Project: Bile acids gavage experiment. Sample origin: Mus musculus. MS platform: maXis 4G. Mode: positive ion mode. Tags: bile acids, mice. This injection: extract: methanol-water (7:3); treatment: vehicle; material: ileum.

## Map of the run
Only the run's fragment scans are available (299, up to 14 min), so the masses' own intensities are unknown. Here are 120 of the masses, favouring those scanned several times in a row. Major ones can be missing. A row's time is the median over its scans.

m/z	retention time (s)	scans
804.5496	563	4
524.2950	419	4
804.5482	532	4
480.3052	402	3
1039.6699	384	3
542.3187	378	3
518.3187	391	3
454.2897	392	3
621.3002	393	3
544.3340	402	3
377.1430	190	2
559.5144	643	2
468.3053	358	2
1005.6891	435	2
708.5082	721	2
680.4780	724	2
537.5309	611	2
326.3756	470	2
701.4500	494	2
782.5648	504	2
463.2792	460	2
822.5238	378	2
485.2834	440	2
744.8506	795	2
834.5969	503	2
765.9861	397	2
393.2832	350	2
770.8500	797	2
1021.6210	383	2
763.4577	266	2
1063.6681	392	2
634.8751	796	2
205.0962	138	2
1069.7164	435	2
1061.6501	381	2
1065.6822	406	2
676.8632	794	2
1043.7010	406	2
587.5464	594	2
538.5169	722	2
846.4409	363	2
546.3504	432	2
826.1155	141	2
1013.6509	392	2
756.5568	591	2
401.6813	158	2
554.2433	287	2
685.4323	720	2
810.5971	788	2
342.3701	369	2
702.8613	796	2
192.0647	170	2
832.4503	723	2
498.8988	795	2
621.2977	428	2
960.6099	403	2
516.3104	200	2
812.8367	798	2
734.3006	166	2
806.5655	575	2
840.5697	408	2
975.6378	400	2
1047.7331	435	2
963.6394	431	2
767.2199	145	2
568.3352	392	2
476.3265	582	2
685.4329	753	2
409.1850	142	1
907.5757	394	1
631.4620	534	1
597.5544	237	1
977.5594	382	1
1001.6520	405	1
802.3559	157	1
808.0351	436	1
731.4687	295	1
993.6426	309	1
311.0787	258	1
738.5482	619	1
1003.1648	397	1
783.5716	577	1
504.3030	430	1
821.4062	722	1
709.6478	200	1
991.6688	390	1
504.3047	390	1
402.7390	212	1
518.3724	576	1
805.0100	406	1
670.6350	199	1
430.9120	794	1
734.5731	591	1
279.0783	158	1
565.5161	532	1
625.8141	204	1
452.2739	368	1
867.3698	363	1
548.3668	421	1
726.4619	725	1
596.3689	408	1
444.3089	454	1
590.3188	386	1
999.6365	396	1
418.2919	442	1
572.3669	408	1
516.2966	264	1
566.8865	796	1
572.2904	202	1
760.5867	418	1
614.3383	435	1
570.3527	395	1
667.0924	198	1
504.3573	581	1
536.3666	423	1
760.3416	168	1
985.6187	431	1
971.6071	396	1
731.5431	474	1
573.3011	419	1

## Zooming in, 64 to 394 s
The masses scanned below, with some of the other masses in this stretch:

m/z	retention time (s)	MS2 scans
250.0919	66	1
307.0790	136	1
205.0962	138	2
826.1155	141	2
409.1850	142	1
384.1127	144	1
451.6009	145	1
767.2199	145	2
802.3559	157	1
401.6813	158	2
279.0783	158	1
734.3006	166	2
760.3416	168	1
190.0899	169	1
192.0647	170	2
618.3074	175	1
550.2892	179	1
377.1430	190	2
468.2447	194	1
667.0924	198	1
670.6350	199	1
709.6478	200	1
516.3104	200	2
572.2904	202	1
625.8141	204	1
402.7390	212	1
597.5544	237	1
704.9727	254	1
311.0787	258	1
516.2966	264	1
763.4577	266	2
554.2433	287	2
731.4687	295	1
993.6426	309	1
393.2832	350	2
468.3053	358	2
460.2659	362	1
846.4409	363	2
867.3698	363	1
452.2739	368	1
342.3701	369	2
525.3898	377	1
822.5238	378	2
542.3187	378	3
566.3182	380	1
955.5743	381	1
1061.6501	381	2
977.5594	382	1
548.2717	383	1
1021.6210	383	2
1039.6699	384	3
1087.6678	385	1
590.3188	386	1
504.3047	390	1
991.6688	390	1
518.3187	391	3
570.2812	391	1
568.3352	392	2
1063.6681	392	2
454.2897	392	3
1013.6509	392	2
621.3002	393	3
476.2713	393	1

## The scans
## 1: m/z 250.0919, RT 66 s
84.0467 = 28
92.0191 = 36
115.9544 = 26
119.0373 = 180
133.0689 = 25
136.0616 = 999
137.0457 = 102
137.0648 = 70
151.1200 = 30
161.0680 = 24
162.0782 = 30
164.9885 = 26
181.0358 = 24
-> C10H12N5O3+; most likely C10H11N5O3 as [M+H]+. No structure assigned. A better scan would help confirm this.
Candidates for C10H11N5O3 [M+H]+, with the chance of each: Nc1ncnc2c1ncn2C1OC(CO)C=C1O (9%); Nc1ncnc2c1ncn2C1C=C(O)C(CO)O1 (in silico) (5%); Nc1ncnc2c1ncn2C1OC(CO)C2OC21 (3%); something else (83%)
Peak assignments: 137.0457: C5H5N4O+; 136.0616: C5H6N5+; 119.0373: C7H5NO+•

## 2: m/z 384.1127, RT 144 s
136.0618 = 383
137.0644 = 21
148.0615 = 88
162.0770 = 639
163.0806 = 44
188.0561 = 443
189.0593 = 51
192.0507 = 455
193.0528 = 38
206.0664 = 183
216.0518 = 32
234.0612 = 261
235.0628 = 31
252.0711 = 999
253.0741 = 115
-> C14H17N5O8, seen as [M+H]+. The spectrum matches S-N6-succinyladenosine, O=C(O)CC(Nc1ncnc2c1ncn2C1OC(CO)C(O)C1O)C(=O)O (MSI level 2). Belongs to Purine nucleosides.
Peak assignments: 252.0711: C8H14NO8+; 136.0618: C5H6N5+ protonated adenine

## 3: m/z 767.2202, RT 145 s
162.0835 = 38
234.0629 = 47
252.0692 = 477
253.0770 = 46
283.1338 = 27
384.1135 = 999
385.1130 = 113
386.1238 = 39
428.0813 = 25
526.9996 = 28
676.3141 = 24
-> Appears at about the same time as scan 2, and the two masses fit one molecule, C14H17N5O8, as [M+H]+ there and [2M+H]+ here. Tentatively S-N6-succinyladenosine, O=C(O)CC(Nc1ncnc2c1ncn2C1OC(CO)C(O)C1O)C(=O)O (C14H17N5O8, [2M+H]+). This ion alone may not settle the call.
Peak assignments: 234.0629: C9H8N5O3+

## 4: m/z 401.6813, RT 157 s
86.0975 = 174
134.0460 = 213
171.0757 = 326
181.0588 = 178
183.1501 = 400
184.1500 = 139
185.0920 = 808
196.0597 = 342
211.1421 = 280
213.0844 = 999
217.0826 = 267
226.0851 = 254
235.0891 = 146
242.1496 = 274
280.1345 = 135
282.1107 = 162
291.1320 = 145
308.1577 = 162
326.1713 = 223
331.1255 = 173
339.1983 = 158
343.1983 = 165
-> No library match. No formula scored well. Low-mass fragments fit 86.0975 C5H12N+. Often a marker: 86.0975 (leucine or isoleucine immonium); isomers are possible.

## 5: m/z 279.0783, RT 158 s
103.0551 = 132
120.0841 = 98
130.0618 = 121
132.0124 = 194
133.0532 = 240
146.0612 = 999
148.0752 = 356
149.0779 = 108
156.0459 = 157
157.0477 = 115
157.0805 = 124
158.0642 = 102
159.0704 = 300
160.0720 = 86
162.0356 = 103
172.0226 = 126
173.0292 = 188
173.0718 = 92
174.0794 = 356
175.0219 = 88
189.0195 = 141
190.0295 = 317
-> [M+H]+ of C13H14N2O3S, probably O=C(O)C1CSC(Cc2c[nH]c3ccc(O)cc23)N1. Likely class: Carboxylic acids and derivatives.
Candidates for C13H14N2O3S [M+H]+, with the chance of each: O=C(O)C1CSC(Cc2c[nH]c3ccc(O)cc23)N1 (72%); something else (28%)
Peak assignments: 175.0219: C10H7OS+; 174.0794: C10H10N2O+•; 173.0718: C10H9N2O+; 173.0292: C10H7NS+•; 172.0226: C10H6NS+; 158.0642: C7H12NOS+; 148.0752: C9H10NO+ (piece *Cc1c[nH]c2ccc(O)cc12); 146.0612: C9H8NO+ (piece *Cc1c[nH]c2ccc(O)cc12); 133.0532: C8H7NO+•; 132.0124: C4H6NO2S+ (piece *C1NC(C(=O)O)CS1); 103.0551: C8H7+

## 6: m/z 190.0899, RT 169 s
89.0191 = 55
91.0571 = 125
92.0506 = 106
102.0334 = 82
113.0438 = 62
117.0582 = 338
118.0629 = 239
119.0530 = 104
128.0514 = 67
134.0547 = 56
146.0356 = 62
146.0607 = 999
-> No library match. No formula scored well.

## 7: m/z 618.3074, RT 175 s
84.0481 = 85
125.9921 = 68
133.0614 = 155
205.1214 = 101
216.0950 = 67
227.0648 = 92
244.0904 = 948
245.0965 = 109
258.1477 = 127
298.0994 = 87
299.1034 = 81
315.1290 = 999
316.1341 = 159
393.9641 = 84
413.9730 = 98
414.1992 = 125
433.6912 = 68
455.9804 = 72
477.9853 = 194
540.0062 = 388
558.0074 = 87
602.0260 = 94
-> C25H44N7O11+; most likely C25H43N7O11 as [M+H]+. No structure assigned. Likely class: Carboxylic acids and derivatives.
Candidates for C25H43N7O11 [M+H]+, with the chance of each: CC(NC(=O)C(CCC(N)=O)NC(=O)C(N)CC(=O)O)C(=O)NC(C(=O)NC(CO)C(=O)NC(C(=O)O)C(C)C)C(C)C (in silico) (12%); something else (88%)
Peak assignments: 133.0614: C4H9N2O3+

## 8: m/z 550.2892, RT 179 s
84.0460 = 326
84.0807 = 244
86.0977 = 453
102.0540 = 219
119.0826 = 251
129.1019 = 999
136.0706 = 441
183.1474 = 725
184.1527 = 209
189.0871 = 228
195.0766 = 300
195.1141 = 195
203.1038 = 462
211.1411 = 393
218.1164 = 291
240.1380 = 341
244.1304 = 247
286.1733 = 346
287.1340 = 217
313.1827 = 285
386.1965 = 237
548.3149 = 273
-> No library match. No formula scored well. Low-mass fragments fit 84.0807 C5H10N+. Often a marker: 84.0807 (lysine or pipecolate immonium); isomers are possible.

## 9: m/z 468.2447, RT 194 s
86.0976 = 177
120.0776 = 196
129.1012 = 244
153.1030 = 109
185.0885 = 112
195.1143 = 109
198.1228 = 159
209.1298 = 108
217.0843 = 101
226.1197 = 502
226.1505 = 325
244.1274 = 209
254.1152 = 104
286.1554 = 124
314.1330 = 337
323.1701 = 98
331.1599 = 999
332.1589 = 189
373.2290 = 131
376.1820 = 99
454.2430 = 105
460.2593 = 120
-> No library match. No formula scored well. Low-mass fragments fit 153.1030 C8H13N2O+.

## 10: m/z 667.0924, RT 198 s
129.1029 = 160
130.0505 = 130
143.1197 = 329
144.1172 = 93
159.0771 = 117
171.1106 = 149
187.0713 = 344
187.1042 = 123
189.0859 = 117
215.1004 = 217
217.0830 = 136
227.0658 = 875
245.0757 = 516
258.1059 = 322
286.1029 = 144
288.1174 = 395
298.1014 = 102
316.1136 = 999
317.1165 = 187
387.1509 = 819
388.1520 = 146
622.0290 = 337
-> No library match. No formula scored well. Low-mass fragments fit 130.0505 C5H8NO3+, 129.1029 C6H13N2O+.

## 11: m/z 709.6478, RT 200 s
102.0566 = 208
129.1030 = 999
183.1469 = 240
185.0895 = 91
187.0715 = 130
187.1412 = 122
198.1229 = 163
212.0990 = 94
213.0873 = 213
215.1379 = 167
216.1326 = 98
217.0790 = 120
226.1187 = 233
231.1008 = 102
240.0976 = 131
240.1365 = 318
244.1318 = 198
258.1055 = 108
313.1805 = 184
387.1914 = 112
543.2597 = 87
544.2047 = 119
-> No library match. No formula scored well. Low-mass fragments fit 129.1030 C6H13N2O+.

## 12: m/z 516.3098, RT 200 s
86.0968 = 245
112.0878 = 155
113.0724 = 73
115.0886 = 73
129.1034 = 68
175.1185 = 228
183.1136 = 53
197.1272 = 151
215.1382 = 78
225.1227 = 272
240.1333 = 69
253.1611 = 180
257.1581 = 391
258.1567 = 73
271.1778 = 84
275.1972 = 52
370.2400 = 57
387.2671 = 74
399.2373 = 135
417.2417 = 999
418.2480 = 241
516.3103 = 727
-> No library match. No formula scored well. Low-mass fragments fit 129.1034 C6H13N2O+, 86.0968 C5H12N+. Often a marker: 86.0968 (leucine or isoleucine immonium); isomers are possible.

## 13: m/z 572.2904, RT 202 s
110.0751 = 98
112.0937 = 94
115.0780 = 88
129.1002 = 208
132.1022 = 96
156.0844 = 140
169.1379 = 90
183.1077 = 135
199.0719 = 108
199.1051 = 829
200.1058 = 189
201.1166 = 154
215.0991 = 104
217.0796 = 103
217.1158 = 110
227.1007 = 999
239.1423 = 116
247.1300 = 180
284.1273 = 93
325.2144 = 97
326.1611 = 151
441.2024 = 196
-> Ion formula probably C25H42N5O10+. A better scan would help confirm this.
Peak assignments: 441.2024: C24H29N2O6+; 326.1611: C16H24NO6+; 325.2144: C17H29N2O4+; 247.1300: C10H19N2O5+; 217.0796: C6H11N5O4+•; 215.0991: C4H15N4O6+; 199.1051: C4H15N4O5+; 199.0719: C8H11N2O4+; 132.1022: C6H14NO2+

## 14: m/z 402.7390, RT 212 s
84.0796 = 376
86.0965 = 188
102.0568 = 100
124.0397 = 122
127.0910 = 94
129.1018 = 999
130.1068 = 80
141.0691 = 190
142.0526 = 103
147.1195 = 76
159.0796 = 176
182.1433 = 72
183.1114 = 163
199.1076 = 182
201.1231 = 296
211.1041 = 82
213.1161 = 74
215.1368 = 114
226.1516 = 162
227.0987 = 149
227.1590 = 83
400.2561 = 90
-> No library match. No formula scored well. Low-mass fragments fit 124.0397 C6H6NO2+, 86.0965 C5H12N+. Often a marker: 86.0965 (leucine or isoleucine immonium); isomers are possible.

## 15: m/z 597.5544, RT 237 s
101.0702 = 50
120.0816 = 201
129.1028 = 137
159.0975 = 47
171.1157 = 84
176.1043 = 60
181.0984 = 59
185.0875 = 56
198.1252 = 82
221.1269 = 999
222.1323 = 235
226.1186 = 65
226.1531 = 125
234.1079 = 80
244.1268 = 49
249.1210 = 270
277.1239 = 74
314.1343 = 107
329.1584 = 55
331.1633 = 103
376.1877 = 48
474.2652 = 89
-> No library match. No formula scored well. Low-mass fragments fit 129.1028 C6H13N2O+, 120.0816 C8H10N+, 101.0702 C4H9N2O+. Often a marker: 120.0816 (phenylalanine immonium); isomers are possible.

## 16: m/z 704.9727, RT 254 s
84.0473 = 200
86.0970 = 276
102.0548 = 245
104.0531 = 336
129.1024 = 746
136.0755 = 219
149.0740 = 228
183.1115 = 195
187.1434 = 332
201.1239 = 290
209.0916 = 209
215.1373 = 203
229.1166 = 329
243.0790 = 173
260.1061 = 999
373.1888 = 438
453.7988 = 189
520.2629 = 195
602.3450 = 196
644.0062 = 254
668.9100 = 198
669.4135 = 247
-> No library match. No formula scored well. Low-mass fragments fit 102.0548 C4H8NO2+, 86.0970 C5H12N+. Often a marker: 86.0970 (leucine or isoleucine immonium); isomers are possible.

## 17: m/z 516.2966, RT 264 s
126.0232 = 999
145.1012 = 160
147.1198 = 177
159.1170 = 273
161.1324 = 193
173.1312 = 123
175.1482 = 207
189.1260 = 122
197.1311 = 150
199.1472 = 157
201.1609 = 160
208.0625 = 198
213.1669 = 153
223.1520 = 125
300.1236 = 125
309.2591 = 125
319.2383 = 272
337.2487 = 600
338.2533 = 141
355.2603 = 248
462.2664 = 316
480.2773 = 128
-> Ion formula C26H46NO7S+; adduct and structure open.

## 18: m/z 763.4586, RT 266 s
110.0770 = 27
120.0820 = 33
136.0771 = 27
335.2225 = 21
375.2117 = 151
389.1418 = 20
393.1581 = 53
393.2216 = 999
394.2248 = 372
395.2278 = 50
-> Ion formula probably C40H68NaO12+. A better scan would help confirm this.
Peak assignments: 375.2117: C29H27+

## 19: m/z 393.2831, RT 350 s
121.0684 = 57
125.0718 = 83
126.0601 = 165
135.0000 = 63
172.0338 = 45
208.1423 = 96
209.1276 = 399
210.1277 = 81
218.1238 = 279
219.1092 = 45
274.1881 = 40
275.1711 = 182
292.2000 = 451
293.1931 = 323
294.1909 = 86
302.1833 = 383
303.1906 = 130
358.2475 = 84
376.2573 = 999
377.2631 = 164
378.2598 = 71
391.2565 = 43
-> Ion formula probably C21H37N4O3+. This ion alone may not settle the call.

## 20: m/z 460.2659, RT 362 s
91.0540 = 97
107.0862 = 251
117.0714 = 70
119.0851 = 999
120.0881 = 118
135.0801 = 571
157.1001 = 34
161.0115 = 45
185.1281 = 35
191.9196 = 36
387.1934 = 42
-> Ion formula probably C26H38NO6+. A better scan would help confirm this.
Peak assignments: 135.0801: C9H11O+; 119.0851: C9H11+; 107.0862: C8H11+; 91.0540: C7H7+

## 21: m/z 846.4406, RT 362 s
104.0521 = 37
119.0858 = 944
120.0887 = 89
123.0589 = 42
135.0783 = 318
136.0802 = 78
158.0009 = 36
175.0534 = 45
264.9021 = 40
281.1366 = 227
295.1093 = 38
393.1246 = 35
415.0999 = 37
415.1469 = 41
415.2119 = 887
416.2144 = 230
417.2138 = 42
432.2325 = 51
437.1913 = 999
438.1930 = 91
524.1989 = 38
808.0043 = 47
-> Ion formula probably C48H64NO12+. This ion alone may not settle the call.
Peak assignments: 437.1913: C33H25O+; 432.2325: C31H30NO+; 415.2119: C24H31O6+; 415.1469: C33H19+; 119.0858: C9H11+

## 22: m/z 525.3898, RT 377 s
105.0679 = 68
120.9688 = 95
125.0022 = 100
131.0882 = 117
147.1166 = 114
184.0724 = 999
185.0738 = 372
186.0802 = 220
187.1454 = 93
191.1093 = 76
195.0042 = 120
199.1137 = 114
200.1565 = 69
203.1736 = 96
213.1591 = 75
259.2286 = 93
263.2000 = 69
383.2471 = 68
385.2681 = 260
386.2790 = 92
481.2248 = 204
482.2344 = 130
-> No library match. No formula scored well. Low-mass fragments fit 147.1166 C11H15+.

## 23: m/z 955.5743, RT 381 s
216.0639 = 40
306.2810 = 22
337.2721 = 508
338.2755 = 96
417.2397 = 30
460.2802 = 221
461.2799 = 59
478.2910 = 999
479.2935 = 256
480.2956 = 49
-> Ion formula probably C46H89N2O14P2+. Likely class: Glycerophospholipids.

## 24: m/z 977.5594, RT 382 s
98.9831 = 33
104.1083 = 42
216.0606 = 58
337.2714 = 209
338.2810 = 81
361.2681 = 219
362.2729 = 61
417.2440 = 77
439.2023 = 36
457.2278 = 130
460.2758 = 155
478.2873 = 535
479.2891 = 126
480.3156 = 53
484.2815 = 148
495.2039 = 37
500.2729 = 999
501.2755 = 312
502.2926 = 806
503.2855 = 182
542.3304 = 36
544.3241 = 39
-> A weak lead: LPE 18:2, C23H44NO7P, [2M+Na]+. This ion alone may not settle the call.

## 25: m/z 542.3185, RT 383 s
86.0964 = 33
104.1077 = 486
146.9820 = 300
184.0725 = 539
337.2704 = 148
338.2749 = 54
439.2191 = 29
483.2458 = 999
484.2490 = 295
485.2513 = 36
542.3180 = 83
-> Ion formula C26H50NNaO7P+; adduct and structure open. Likely class: Glycerophospholipids.
Peak assignments: 542.3180: C26H50NNaO7P+ precursor; 337.2704: C19H38NaO3+; 146.9820: C2H5NaO4P+; 104.1077: C5H14NO+

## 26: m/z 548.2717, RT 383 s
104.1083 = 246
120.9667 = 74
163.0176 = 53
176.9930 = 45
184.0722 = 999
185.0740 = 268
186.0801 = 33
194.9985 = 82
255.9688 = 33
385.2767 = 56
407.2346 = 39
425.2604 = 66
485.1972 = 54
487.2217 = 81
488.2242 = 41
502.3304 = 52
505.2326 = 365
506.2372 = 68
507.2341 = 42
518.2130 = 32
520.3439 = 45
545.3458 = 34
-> Ion formula probably C27H44NNaO7P+. Likely class: Glycerophospholipids.
Peak assignments: 505.2326: C25H39NaO7P+; 487.2217: C25H37NaO6P+; 385.2767: C25H37O3+; 176.9930: C3H7NaO5P+

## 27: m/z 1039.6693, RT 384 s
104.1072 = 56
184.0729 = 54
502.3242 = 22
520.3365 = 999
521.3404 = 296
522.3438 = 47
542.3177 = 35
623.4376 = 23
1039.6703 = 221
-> Ion formula probably C52H101N2O14P2+. Much of the strong signal is not assigned to this ion.

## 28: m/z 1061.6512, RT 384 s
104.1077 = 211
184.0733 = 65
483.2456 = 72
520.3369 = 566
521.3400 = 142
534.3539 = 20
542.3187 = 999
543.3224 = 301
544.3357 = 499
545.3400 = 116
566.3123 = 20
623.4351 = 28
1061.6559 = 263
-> Ion formula probably C52H100N2NaO14P2+. Much of the strong signal is not assigned to this ion.

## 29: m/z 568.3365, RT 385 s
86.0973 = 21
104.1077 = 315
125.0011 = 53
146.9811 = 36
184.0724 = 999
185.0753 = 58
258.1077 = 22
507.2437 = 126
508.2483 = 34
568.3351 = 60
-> A weak lead: LPC 22:6, C30H50NO7P, [M+H]+. A better scan would help confirm this.
Peak assignments: 568.3351: C30H51NO7P+ precursor; 104.1077: C5H14NO+

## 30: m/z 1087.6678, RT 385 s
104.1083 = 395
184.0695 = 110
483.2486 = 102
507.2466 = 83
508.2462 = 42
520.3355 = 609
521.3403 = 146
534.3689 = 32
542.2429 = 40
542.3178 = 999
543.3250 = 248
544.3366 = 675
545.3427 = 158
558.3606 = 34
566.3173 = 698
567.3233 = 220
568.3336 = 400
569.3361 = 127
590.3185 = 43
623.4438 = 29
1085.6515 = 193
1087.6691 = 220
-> Ion formula C56H101N2O14P2+; adduct and structure open. A better scan would help confirm this. Much of the strong signal is not assigned to this ion.

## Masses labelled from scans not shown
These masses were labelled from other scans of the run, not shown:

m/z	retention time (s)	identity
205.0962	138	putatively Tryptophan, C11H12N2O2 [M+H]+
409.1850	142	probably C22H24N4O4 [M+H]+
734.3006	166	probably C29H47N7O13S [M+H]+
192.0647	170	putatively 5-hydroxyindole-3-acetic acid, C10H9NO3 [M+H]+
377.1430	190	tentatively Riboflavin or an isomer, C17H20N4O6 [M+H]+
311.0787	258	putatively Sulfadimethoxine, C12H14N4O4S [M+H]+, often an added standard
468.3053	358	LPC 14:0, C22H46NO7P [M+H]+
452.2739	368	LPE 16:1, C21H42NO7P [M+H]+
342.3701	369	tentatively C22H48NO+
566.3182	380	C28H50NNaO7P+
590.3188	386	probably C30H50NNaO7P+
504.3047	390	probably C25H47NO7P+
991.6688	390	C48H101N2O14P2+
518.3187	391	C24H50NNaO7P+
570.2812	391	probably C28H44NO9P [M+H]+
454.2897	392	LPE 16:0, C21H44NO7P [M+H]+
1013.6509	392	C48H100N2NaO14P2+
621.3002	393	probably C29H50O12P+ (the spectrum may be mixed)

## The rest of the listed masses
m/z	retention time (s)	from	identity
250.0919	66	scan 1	probably C10H11N5O3 [M+H]+
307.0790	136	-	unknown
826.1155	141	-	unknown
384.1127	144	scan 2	putatively S-N6-succinyladenosine, C14H17N5O8 [M+H]+
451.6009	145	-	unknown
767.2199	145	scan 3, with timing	probably [2M+H]+ of the molecule that gives 384.1127 (putatively S-N6-succinyladenosine)
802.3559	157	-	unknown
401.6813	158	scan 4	unknown
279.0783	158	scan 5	likely O=C(O)C1CSC(Cc2c[nH]c3ccc(O)cc23)N1, C13H14N2O3S [M+H]+
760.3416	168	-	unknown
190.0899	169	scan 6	unknown
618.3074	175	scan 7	probably C25H43N7O11 [M+H]+
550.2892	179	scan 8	unknown
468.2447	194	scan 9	unknown
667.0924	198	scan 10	unknown
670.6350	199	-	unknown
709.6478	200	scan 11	unknown
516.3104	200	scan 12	unknown
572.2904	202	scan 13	tentatively C25H42N5O10+
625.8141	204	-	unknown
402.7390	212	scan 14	unknown
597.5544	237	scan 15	unknown
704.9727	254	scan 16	unknown
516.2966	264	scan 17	probably C26H46NO7S+
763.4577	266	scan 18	tentatively C40H68NaO12+
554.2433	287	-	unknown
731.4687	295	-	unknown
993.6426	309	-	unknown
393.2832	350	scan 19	tentatively C21H37N4O3+
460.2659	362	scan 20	tentatively C26H38NO6+
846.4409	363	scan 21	tentatively C48H64NO12+
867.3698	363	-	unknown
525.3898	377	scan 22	unknown
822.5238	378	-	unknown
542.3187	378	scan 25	C26H50NNaO7P+
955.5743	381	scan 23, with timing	probably [2M+H]+ of the molecule that gives 977.5594 (tentatively LPE 18:2)
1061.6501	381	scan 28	tentatively C52H100N2NaO14P2+ (the spectrum may be mixed)
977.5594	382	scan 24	tentatively LPE 18:2, C23H44NO7P [2M+Na]+
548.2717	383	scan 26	tentatively C27H44NNaO7P+
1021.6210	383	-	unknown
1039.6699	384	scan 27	tentatively C52H101N2O14P2+ (the spectrum may be mixed)
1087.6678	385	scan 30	probably C56H101N2O14P2+ (the spectrum may be mixed)
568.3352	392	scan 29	tentatively LPC 22:6, C30H50NO7P [M+H]+
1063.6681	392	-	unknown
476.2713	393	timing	probably [M+Na]+ of the molecule that gives 454.2897 (LPE 16:0)

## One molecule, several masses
- At 144 s, 2 masses probably come from one molecule, putatively S-N6-succinyladenosine (C14H17N5O8): 384.1127 [M+H]+ and 767.2199 [2M+H]+.
- At 382 s, 2 masses probably come from one molecule, tentatively LPE 18:2 (C23H44NO7P): 977.5594 [2M+Na]+ and 955.5743 [2M+H]+.
- At 392 s, 2 masses probably come from one molecule, LPE 16:0 (C21H44NO7P): 454.2897 [M+H]+ and 476.2713 [M+Na]+.